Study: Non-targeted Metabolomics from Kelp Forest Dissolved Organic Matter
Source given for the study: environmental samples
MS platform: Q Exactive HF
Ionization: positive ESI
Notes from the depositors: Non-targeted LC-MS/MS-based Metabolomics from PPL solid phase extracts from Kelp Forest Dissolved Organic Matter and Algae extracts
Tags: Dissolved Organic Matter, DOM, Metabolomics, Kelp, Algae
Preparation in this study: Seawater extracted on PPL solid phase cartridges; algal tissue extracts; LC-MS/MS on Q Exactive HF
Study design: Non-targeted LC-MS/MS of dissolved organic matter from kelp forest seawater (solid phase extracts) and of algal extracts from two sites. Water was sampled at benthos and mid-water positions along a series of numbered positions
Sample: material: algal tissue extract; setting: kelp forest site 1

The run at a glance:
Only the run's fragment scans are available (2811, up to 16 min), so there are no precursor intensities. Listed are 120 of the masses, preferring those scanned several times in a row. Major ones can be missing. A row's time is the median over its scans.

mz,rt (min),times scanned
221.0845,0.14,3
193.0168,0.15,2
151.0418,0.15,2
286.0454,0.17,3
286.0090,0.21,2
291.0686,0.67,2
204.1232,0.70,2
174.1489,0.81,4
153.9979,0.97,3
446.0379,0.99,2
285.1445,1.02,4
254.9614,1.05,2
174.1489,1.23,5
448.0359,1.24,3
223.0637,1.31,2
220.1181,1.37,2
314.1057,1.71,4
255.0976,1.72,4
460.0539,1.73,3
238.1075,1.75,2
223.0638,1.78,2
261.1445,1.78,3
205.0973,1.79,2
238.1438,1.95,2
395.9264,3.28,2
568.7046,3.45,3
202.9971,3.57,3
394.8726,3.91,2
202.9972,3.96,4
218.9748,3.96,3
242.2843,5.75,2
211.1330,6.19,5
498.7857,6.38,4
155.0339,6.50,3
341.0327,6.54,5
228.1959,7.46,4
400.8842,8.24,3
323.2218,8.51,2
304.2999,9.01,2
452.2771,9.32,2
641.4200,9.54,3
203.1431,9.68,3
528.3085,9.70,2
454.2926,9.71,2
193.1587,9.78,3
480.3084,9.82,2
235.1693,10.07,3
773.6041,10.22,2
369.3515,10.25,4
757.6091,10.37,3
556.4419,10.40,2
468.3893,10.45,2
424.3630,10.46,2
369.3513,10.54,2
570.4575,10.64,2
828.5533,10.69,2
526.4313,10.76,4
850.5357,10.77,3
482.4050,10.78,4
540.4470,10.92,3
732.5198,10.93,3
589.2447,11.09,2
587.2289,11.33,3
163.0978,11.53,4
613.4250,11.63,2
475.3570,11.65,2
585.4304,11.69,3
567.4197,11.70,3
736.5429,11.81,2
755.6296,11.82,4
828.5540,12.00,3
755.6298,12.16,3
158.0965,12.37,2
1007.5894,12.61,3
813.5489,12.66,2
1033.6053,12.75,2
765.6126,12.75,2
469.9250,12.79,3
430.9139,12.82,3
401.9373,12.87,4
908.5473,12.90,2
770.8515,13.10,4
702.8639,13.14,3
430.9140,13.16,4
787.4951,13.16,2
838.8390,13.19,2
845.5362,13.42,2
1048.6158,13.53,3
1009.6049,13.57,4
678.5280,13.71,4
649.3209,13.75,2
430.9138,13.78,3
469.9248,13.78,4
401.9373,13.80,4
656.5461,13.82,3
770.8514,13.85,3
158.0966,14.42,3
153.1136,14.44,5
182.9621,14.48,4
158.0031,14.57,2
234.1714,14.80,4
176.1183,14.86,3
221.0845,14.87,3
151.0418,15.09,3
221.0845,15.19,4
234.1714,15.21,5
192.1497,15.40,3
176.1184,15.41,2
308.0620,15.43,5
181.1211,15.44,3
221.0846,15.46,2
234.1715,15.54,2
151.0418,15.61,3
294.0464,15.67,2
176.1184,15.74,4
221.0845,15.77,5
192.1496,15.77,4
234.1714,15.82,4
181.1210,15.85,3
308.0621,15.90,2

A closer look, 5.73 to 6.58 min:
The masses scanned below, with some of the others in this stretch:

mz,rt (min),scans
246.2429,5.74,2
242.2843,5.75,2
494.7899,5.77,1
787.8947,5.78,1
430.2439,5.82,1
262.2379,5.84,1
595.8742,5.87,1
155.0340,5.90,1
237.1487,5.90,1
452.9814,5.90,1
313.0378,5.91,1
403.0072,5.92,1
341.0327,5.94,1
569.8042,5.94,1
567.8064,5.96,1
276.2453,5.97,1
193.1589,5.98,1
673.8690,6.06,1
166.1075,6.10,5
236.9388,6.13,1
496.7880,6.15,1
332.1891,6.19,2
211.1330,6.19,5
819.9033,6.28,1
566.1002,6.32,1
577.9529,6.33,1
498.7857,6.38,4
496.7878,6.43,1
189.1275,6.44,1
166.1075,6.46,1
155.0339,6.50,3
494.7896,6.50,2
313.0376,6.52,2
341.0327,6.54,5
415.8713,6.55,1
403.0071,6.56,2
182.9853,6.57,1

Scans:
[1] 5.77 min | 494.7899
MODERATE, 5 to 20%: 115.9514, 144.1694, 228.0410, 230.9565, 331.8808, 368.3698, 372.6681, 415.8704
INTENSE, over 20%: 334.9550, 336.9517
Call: Reads as inorganic or metal-containing ion. Confidence 0.80.

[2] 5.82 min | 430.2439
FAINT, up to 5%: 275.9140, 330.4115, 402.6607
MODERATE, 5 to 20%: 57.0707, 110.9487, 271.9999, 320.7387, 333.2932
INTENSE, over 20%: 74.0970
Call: Tentative composition C21H36NO8+. This scan alone may not settle the call. Confidence 0.79.
Annotated peaks: 57.0707 C4H9+; 74.0970 C4H12N+

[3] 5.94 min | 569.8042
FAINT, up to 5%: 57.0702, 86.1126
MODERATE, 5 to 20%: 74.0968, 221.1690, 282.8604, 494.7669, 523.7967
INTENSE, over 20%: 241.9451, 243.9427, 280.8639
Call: Reads as inorganic or metal-containing ion. Confidence 0.65.

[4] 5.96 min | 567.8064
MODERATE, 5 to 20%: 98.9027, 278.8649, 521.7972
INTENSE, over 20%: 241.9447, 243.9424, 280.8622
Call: Reads as inorganic or metal-containing ion. Confidence 0.65.

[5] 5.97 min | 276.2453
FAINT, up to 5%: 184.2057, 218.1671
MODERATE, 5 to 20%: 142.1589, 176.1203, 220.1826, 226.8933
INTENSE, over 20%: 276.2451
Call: Tentative composition C16H35ClN+. Confidence 0.82.
Ranked candidates for C16H35ClN [M]+: tributyl(4-chlorobutyl)azanium, CCCC[N+](CCCC)(CCCC)CCCCCl (0.22); dibutyl-(3-chloropropyl)-pentylazanium, CCCCC[N+](CCCC)(CCCC)CCCCl (0.11); something else (0.67)
Annotated peaks: 142.1589 C9H20N+; 176.1203 C9H19ClN+; 184.2057 C12H26N+ loss of C4H9Cl; 218.1671 C12H25ClN+ loss of C4H10; 220.1826 C12H27ClN+ loss of C4H8; 276.2451 C16H35ClN+ (precursor)

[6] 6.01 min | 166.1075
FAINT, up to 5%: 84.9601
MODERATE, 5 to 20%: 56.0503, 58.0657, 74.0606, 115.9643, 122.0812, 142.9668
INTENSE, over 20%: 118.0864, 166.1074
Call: The ion is C6H16NO4+. Confidence 1.00.
Ranked candidates for C6H15NO4 [M+H]+: 2-hydroxy-N,N-bis(2-hydroxyethyl)ethanamine oxide, [O-][N+](CCO)(CCO)CCO (0.45); something else (0.55)
Annotated peaks: 56.0503 C3H6N+; 58.0657 C3H8N+; 74.0606 C3H8NO+ loss of C3H8O3; 118.0864 C5H12NO2+ loss of CH4O2; 122.0812 C4H12NO3+ loss of C2H4O; 166.1074 C6H16NO4+ (precursor)

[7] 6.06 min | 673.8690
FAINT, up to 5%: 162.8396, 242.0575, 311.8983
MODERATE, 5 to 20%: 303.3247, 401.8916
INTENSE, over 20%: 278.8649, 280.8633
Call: Reads as inorganic or metal-containing ion. Confidence 0.65.

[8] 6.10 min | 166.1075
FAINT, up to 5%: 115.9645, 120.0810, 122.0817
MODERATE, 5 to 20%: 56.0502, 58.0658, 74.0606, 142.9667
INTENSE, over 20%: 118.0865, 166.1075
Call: The ion is C6H16NO4+. Confidence 1.00.
Ranked candidates for C6H15NO4 [M+H]+: 2-hydroxy-N,N-bis(2-hydroxyethyl)ethanamine oxide, [O-][N+](CCO)(CCO)CCO (0.45); something else (0.55)
Annotated peaks: 56.0502 C3H6N+; 58.0658 C3H8N+; 74.0606 C3H8NO+ loss of C3H8O3; 118.0865 C5H12NO2+ loss of CH4O2; 122.0817 C4H12NO3+ loss of C2H4O; 166.1075 C6H16NO4+ (precursor)

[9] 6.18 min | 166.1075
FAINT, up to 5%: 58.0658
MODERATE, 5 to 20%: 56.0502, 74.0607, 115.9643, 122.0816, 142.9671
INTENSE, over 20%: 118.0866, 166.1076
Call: The ion is C6H16NO4+. Confidence 1.00.
Ranked candidates for C6H15NO4 [M+H]+: 2-hydroxy-N,N-bis(2-hydroxyethyl)ethanamine oxide, [O-][N+](CCO)(CCO)CCO (0.45); something else (0.55)
Annotated peaks: 56.0502 C3H6N+; 58.0658 C3H8N+; 74.0607 C3H8NO+ loss of C3H8O3; 118.0866 C5H12NO2+ loss of CH4O2; 122.0816 C4H12NO3+ loss of C2H4O; 166.1076 C6H16NO4+ (precursor)

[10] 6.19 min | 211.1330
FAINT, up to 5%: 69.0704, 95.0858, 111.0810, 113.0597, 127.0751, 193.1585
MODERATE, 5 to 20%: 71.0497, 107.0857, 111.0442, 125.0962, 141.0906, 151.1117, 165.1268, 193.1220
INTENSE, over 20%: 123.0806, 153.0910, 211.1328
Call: The ion is C12H19O3+. Confidence 1.00.
Annotated peaks: 69.0704 C5H9+; 71.0497 C4H7O+; 95.0858 C7H11+; 107.0857 C8H11+; 111.0442 C6H7O2+; 111.0810 C7H11O+; 113.0597 C6H9O2+ loss of C6H10O; 123.0806 C8H11O+ loss of C4H8O2; 125.0962 C8H13O+ loss of C4H6O2; 127.0751 C7H11O2+ loss of C5H8O; 141.0906 C8H13O2+ loss of C4H6O; 151.1117 C10H15O+ loss of C2H4O2; 153.0910 C9H13O2+ loss of C3H6O; 193.1220 C12H17O2+ loss of H2O; 211.1328 C12H19O3+ (precursor)

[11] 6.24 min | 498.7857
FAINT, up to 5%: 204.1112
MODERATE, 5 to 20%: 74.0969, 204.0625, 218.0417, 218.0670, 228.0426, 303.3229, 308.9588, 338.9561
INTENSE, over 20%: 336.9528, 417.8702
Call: Reads as inorganic or metal-containing ion. Confidence 0.80.

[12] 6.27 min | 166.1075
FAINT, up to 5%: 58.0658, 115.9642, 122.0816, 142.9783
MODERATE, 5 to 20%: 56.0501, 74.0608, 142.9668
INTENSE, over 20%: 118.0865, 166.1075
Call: The ion is C6H16NO4+. Confidence 1.00.
Ranked candidates for C6H15NO4 [M+H]+: 2-hydroxy-N,N-bis(2-hydroxyethyl)ethanamine oxide, [O-][N+](CCO)(CCO)CCO (0.45); something else (0.55)
Annotated peaks: 56.0501 C3H6N+; 58.0658 C3H8N+; 74.0608 C3H8NO+ loss of C3H8O3; 118.0865 C5H12NO2+ loss of CH4O2; 122.0816 C4H12NO3+ loss of C2H4O; 166.1075 C6H16NO4+ (precursor)

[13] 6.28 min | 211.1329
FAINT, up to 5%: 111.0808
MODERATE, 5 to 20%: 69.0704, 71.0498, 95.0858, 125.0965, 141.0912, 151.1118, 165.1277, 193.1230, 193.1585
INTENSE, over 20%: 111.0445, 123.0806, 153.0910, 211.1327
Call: The ion is C12H19O3+. Confidence 1.00.
Annotated peaks: 69.0704 C5H9+; 71.0498 C4H7O+; 95.0858 C7H11+; 111.0445 C6H7O2+; 111.0808 C7H11O+; 123.0806 C8H11O+ loss of C4H8O2; 125.0965 C8H13O+ loss of C4H6O2; 141.0912 C8H13O2+ loss of C4H6O; 151.1118 C10H15O+ loss of C2H4O2; 153.0910 C9H13O2+ loss of C3H6O; 165.1277 C11H17O+ loss of CH2O2; 193.1230 C12H17O2+ loss of H2O; 211.1327 C12H19O3+ (precursor)

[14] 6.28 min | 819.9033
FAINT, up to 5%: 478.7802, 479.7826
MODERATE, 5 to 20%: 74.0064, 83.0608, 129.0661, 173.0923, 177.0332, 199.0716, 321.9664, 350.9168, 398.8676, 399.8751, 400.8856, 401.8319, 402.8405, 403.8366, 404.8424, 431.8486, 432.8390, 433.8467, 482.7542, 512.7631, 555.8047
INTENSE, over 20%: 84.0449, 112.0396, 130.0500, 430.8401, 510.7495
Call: Fragments with one fitting formula: 173.0923 C7H13N2O3+, 130.0500 C5H8NO3+, 129.0661 C5H9N2O2+, 112.0396 C5H6NO2+, 84.0449 C4H6NO+, 83.0608 C4H7N2+. Possible markers: 84.0449 (glutamate or glutamine fragment). Formula: undetermined. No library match.

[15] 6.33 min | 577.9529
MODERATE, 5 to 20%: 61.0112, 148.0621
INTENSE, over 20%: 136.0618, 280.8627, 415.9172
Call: Fragments with one fitting formula: 148.0621 C6H6N5+, 136.0618 C5H6N5+. Possible markers: 136.0618 (protonated adenine). Formula: undetermined. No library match.

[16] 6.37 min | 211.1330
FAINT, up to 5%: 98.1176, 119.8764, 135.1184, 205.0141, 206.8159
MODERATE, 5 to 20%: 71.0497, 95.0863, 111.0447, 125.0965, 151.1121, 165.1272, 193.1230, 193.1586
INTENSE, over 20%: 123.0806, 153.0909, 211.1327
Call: C12H19O3+; most likely C12H18O3 as [M+H]+. No structure assigned. Confidence 0.81.
Annotated peaks: 71.0497 C4H7O+; 95.0863 C7H11+; 111.0447 C6H7O2+; 123.0806 C8H11O+ loss of C4H8O2; 125.0965 C8H13O+ loss of C4H6O2; 151.1121 C10H15O+ loss of C2H4O2; 153.0909 C9H13O2+ loss of C3H6O; 165.1272 C11H17O+ loss of CH2O2; 193.1230 C12H17O2+ loss of H2O; 211.1327 C12H19O3+ (precursor)

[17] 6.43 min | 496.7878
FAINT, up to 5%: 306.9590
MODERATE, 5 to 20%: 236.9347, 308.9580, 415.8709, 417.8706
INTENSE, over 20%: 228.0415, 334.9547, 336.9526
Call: Reads as inorganic or metal-containing ion. Confidence 0.80.

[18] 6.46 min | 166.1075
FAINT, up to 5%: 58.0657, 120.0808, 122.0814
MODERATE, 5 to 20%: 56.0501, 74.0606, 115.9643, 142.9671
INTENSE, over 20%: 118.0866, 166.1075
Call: The ion is C6H16NO4+. Confidence 0.93.
Ranked candidates for C6H15NO4 [M+H]+: 2-hydroxy-N,N-bis(2-hydroxyethyl)ethanamine oxide, [O-][N+](CCO)(CCO)CCO (0.48); something else (0.52)
Annotated peaks: 56.0501 C3H6N+; 58.0657 C3H8N+; 74.0606 C3H8NO+ loss of C3H8O3; 118.0866 C5H12NO2+ loss of CH4O2; 122.0814 C4H12NO3+ loss of C2H4O; 166.1075 C6H16NO4+ (precursor)

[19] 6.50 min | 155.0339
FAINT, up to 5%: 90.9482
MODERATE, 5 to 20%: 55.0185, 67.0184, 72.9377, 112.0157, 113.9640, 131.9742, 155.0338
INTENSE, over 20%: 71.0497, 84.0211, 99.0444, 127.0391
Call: The ion is C7H7O4+. Confidence 1.00.
Annotated peaks: 55.0185 C3H3O+; 67.0184 C4H3O+ loss of C3H4O3; 71.0497 C4H7O+ loss of C3O3; 99.0444 C5H7O2+ loss of C2O2; 127.0391 C6H7O3+ loss of CO; 155.0338 C7H7O4+ (precursor)

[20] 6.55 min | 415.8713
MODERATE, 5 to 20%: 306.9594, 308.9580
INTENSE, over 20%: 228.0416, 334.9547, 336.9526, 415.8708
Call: Reads as inorganic or metal-containing ion. Confidence 0.65.

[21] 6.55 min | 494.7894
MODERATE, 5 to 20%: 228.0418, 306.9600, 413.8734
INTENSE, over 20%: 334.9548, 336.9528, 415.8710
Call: Reads as inorganic or metal-containing ion. Confidence 0.80.

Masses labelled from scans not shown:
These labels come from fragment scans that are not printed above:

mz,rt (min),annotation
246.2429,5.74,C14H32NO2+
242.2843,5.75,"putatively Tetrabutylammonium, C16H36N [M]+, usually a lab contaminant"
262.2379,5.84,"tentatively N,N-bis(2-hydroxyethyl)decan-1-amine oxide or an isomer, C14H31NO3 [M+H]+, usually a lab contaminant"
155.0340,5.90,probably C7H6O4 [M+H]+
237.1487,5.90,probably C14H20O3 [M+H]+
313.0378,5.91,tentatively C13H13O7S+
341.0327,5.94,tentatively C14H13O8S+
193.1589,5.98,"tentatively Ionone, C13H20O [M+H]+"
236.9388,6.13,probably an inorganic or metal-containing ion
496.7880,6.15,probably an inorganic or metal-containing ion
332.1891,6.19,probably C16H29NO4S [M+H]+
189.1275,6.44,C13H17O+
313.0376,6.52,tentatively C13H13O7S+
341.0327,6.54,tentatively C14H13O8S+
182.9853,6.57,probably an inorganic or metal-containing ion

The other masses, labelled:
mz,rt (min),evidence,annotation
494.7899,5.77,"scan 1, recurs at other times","probably an inorganic or metal-containing ion (perhaps background, or a peak's tail)"
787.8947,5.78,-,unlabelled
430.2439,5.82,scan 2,tentatively C21H36NO8+
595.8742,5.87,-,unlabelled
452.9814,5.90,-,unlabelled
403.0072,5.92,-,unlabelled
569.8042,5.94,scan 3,probably an inorganic or metal-containing ion
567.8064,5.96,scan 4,probably an inorganic or metal-containing ion
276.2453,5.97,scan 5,tentatively C16H35ClN+
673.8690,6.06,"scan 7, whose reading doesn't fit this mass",unlabelled
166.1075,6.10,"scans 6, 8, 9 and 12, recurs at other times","C6H16NO4+ (perhaps background, or a peak's tail)"
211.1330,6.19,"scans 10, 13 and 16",probably C12H18O3 [M+H]+
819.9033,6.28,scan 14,unlabelled
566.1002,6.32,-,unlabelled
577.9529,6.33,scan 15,unlabelled
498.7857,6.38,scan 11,probably an inorganic or metal-containing ion
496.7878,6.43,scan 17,probably an inorganic or metal-containing ion
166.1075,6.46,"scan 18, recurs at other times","C6H16NO4+ (perhaps background, or a peak's tail)"
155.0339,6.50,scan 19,C7H7O4+
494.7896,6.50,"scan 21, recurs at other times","probably an inorganic or metal-containing ion (perhaps background, or a peak's tail)"
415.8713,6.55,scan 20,probably an inorganic or metal-containing ion
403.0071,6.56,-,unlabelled